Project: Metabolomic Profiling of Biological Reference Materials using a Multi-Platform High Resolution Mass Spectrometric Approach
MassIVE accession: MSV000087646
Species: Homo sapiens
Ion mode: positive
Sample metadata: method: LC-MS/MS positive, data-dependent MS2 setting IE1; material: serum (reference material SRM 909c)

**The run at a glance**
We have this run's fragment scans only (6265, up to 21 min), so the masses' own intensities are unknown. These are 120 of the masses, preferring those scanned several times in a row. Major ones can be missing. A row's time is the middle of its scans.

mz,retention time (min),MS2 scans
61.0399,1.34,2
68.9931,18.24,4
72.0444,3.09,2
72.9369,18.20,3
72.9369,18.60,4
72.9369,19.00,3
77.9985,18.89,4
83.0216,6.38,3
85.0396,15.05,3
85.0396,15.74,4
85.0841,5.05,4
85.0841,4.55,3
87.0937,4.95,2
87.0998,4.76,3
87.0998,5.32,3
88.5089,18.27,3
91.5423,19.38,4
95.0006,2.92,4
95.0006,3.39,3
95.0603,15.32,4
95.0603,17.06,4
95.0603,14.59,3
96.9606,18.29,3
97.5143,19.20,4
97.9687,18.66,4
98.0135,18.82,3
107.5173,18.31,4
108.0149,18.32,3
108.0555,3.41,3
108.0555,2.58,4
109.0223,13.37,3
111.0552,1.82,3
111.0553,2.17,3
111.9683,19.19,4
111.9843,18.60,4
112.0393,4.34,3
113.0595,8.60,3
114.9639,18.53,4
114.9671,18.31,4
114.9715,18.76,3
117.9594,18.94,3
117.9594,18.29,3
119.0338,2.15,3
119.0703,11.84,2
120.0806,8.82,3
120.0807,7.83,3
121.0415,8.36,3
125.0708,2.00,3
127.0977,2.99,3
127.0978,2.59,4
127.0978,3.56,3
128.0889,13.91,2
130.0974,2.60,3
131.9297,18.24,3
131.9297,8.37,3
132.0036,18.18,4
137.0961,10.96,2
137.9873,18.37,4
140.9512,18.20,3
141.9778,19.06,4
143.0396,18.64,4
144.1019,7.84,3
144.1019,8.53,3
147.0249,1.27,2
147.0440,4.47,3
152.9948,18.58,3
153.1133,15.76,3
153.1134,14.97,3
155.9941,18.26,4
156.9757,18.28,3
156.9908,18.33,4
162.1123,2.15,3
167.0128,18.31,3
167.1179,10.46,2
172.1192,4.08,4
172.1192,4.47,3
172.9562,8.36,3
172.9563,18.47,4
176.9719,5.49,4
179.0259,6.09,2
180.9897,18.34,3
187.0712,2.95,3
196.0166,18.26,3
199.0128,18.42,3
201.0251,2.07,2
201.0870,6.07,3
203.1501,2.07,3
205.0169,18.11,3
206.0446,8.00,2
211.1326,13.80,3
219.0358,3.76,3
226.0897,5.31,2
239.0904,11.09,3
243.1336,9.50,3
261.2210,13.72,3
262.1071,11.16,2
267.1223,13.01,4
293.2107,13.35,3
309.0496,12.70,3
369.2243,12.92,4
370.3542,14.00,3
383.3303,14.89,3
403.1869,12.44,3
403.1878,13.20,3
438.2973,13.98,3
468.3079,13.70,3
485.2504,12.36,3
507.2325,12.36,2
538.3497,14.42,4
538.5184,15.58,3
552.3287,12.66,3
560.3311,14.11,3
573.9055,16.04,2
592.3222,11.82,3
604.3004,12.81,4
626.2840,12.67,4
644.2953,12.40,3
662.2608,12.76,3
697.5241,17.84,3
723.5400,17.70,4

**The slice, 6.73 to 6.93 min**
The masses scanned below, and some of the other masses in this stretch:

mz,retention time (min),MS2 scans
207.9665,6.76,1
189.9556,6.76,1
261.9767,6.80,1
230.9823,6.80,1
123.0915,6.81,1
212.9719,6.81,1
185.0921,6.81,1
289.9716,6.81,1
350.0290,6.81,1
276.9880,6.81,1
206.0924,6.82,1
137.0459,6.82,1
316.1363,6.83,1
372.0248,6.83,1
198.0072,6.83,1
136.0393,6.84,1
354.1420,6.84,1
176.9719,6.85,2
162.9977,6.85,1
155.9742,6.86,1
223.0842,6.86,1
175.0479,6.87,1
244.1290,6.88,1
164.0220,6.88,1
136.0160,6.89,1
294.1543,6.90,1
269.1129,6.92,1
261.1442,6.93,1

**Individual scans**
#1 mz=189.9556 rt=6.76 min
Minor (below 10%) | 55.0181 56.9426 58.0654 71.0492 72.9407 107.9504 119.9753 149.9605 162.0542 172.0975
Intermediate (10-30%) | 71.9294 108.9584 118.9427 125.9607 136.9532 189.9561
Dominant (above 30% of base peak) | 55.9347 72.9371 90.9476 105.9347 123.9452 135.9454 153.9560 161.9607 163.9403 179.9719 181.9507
Reads as inorganic or metal-containing ion. (p = 0.80)

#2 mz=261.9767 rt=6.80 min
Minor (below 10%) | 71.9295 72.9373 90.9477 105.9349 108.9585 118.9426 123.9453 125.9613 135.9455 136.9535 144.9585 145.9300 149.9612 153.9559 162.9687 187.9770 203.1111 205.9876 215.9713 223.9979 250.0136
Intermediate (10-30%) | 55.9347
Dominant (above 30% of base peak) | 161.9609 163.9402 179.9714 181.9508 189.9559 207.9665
Reads as inorganic or metal-containing ion. (p = 0.80)

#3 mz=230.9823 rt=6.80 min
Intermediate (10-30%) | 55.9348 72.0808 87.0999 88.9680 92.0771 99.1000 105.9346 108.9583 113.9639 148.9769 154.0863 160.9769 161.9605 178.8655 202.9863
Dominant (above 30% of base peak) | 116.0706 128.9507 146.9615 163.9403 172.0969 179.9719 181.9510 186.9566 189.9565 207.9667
Reads as inorganic or metal-containing ion. (p = 0.80)

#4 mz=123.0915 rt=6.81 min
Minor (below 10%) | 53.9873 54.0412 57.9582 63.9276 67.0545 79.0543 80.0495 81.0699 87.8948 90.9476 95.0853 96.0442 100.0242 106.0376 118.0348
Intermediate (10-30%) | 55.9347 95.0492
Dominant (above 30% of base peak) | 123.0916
The ion is C7H11N2+. This ion alone may not settle the call.

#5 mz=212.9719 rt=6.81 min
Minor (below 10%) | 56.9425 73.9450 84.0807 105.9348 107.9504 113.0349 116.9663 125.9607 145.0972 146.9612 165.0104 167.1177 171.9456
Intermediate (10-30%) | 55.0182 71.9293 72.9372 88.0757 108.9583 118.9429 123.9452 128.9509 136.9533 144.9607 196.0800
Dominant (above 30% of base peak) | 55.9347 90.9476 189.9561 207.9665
Reads as inorganic or metal-containing ion. (p = 0.80)

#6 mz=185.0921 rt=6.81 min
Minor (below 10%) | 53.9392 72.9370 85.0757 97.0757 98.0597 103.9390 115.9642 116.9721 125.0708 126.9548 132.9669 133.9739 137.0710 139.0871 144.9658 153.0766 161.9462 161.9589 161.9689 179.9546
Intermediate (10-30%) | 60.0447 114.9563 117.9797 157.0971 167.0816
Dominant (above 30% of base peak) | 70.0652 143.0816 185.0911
The ion is C8H13N2O3+. (p = 1.00).
Peaks: 185.0911 = C8H13N2O3+ (precursor); 167.0816 = C8H11N2O2+ (loss of H2O); 157.0971 = C7H13N2O2+ (loss of CO); 143.0816 = C6H11N2O2+ (loss of C2H2O); 139.0871 = C7H11N2O+ (loss of CH2O2); 137.0710 = C7H9N2O+ (loss of CH4O2); 125.0708 = C6H9N2O+ (loss of C2H4O2); 98.0597 = C5H8NO+ (loss of C3H5NO2); 97.0757 = C5H9N2+ (loss of C3H4O3); 85.0757 = C4H9N2+ (loss of C4H4O3); 70.0652 = C4H8N+ (loss of C4H5NO3); 60.0447 = C2H6NO+ (loss of C6H7NO2)

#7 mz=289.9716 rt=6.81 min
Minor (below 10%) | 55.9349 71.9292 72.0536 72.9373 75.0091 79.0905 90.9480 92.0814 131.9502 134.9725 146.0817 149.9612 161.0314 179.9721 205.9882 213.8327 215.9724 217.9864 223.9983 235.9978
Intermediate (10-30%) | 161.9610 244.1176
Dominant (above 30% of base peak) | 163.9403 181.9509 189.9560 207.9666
Reads as inorganic or metal-containing ion. (p = 0.80)

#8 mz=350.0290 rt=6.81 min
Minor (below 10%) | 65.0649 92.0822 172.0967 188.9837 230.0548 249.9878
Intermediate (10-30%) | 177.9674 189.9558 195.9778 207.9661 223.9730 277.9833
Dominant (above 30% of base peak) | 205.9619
Reads as inorganic or metal-containing ion. (p = 0.80)

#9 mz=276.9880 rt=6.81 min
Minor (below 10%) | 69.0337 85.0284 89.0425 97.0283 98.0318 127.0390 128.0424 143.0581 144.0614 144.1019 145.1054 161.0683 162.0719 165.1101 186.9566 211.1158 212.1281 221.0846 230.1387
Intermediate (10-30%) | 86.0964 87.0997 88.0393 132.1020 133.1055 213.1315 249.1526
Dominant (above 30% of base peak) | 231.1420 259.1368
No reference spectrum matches. No confident formula.

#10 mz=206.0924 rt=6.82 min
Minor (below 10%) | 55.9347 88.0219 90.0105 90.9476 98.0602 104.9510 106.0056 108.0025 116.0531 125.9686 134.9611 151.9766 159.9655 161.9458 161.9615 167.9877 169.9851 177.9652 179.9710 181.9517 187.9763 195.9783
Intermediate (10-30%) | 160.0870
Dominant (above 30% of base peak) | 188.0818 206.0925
Tentative composition C10H12N3O2+. This spectrum alone may not be enough to confirm it. (p = 0.84).
Peaks: 206.0925 = C10H12N3O2+ (precursor); 188.0818 = C10H10N3O+ (loss of H2O); 160.0870 = C9H10N3+ (loss of CH2O2)
Structure candidates for C10H11N3O2 [M+H]+, most likely first: 33% 4-(1H-imidazo[4,5-b]pyridin-2-yl)butanoic acid, O=C(O)CCCc1nc2ncccc2[nH]1; 67% other

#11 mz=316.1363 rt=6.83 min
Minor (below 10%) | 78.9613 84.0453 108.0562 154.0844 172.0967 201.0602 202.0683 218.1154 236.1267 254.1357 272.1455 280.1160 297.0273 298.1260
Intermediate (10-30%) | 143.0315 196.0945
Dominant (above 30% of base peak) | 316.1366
Likely formula C12H23NO7 ([M+Na]+, ion C12H23NNaO7+). (p = 0.99). Class: Carboxylic acids and derivatives.
Peaks: 316.1366 = C12H23NNaO7+ (precursor); 298.1260 = C12H21NNaO6+ (loss of H2O); 254.1357 = C11H21NNaO4+ (loss of CH2O3); 236.1267 = C11H19NNaO3+ (loss of CH4O4); 202.0683 = C6H13NNaO5+ (loss of C6H10O2); 196.0945 = C8H15NNaO3+ (loss of C4H8O4); 172.0967 = C8H14NO3+ (loss of C4H9NaO4); 154.0844 = C6H13NNaO2+ (loss of C6H10O5); 143.0315 = C4H8NaO4+ (loss of C8H15NO3); 84.0453 = C4H6NO+
Structure candidates for C12H23NO7 [M+Na]+, most likely first: 9% CC(C)CC(NC(C=O)C(O)C(O)C(O)CO)C(=O)O; 8% CCC(C)C(NC(C=O)C(O)C(O)C(O)CO)C(=O)O (in silico); 83% other

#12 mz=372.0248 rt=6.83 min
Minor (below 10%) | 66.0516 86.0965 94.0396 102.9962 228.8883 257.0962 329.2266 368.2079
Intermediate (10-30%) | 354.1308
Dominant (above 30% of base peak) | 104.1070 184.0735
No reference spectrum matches. No confident formula. Small ions: 104.1070 C5H14NO+, 86.0965 C5H12N+.

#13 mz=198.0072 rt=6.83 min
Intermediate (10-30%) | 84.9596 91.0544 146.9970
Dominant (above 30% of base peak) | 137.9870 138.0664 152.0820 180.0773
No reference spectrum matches. No confident formula. Precursor loses C2H4O2 to 137.9870.

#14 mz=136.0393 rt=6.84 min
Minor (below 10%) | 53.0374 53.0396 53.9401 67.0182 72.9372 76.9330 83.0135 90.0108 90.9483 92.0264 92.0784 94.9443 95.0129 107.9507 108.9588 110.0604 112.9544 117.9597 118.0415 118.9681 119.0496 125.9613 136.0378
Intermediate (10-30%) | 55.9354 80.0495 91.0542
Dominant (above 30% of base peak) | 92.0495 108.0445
The ion is C7H6NO2+. (p = 0.99).
Peaks: 136.0378 = C7H6NO2+ (precursor); 108.0445 = C6H6NO+ (loss of CO); 95.0129 = C5H3O2+ (loss of C2H3N); 92.0495 = C6H6N+ (loss of CO2); 80.0495 = C5H6N+ (loss of C2O2); 53.0396 = C4H5+ (loss of C3HNO2)
Structure candidates for C7H5NO2 [M+H]+, most likely first: 13% 1H-pyrano[3,2-b]pyrrol-5-one, O=c1ccc2[nH]ccc2o1; 7% 2H-pyrano[3,4-c]pyrrol-4-one, O=c1occc2c[nH]cc12; 6% O=c1ccc2c[nH]cc2o1 (in silico); 5% 1H-pyrano[4,3-b]pyrrol-4-one, O=c1occc2[nH]ccc12; 69% other

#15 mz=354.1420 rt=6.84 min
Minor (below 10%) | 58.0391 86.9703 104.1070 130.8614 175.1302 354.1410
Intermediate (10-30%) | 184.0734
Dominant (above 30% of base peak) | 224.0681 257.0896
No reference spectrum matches. Tentative formulas, best first: C12H25N3O7P+ 0.26; C17H21N3NaO4+ 0.17. Small ions: 104.1070 C5H14NO+.

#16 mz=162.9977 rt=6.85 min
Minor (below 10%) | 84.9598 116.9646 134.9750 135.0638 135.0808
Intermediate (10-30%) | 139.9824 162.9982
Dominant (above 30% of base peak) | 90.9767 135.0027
Reads as inorganic or metal-containing ion. (p = 0.80)

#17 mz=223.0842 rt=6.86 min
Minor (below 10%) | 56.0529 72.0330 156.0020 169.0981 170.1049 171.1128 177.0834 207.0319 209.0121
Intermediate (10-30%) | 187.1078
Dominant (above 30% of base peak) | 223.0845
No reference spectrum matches. No confident formula. Precursor loses HCl to 187.1078. Small ions: 171.1128 C8H15N2O2+.

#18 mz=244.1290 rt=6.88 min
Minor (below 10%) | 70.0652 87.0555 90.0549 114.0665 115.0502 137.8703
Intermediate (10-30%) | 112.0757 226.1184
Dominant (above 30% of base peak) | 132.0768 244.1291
The ion is C10H18N3O4+. (p = 0.99).
Peaks: 244.1291 = C10H18N3O4+ (precursor); 226.1184 = C10H16N3O3+ (loss of H2O); 132.0768 = C4H10N3O2+ (loss of C6H8O2); 115.0502 = C4H7N2O2+ (loss of C6H11NO2); 112.0757 = C6H10NO+ (loss of C4H8N2O3); 90.0549 = C3H8NO2+ (loss of C7H10N2O2); 70.0652 = C4H8N+ (loss of C6H10N2O4)

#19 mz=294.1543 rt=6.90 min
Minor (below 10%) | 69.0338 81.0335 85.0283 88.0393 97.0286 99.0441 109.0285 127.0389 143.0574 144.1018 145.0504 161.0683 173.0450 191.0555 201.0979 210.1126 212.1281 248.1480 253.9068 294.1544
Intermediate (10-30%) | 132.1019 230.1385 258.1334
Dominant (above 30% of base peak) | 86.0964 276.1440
Appears at about the same time as scan 11, and together they fit one molecule, C12H23NO7, as [M+Na]+ there and [M+H]+ here. Tentatively CC(C)CC(N)C(=O)OCC(O)C(O)C(O)C(O)C=O or a related isomer (C12H23NO7, [M+H]+). (p = 0.55).
Peaks: 294.1544 = C12H24NO7+ (precursor); 276.1440 = C12H22NO6+ (loss of H2O); 258.1334 = C12H20NO5+ (loss of 2 H2O); 230.1385 = C11H20NO4+ (loss of CH2O2 + H2O); 212.1281 = C11H18NO3+; 144.1018 = C7H14NO2+ (loss of C5H10O5); 132.1019 = C6H14NO2+ (loss of C6H10O5); 127.0389 = C6H7O3+; 86.0964 = C5H12N+

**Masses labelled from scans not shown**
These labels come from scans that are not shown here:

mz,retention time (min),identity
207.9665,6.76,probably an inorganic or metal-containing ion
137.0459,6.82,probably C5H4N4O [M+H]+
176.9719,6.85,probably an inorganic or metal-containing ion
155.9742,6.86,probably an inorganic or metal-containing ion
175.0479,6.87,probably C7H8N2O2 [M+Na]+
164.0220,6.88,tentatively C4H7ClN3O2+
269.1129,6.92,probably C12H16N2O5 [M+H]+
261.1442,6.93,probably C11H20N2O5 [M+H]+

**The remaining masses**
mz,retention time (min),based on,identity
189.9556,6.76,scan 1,probably an inorganic or metal-containing ion
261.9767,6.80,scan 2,probably an inorganic or metal-containing ion
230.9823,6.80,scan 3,probably an inorganic or metal-containing ion
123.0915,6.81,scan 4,probably C7H11N2+
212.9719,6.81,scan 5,probably an inorganic or metal-containing ion
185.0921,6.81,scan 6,C8H13N2O3+
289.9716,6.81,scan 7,probably an inorganic or metal-containing ion
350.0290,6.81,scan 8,probably an inorganic or metal-containing ion
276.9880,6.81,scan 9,not assigned
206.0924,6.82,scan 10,tentatively C10H12N3O2+
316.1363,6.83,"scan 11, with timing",probably [M+Na]+ of the molecule that gives 294.1543 (tentatively CC(C)CC(N)C(=O)OCC(O)C(O)C(O)C(O)C=O or an isomer)
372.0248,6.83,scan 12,not assigned
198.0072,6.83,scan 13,not assigned
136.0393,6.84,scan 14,C7H6NO2+
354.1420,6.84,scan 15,not assigned
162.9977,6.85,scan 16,probably an inorganic or metal-containing ion
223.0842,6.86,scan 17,not assigned
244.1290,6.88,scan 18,C10H18N3O4+
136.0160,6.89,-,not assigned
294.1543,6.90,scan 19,"tentatively CC(C)CC(N)C(=O)OCC(O)C(O)C(O)C(O)C=O or an isomer, C12H23NO7 [M+H]+"

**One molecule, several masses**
- At 6.90 min, 2 masses probably come from one molecule, tentatively CC(C)CC(N)C(=O)OCC(O)C(O)C(O)C(O)C=O or an isomer (C12H23NO7): 294.1543 [M+H]+ and 316.1363 [M+Na]+.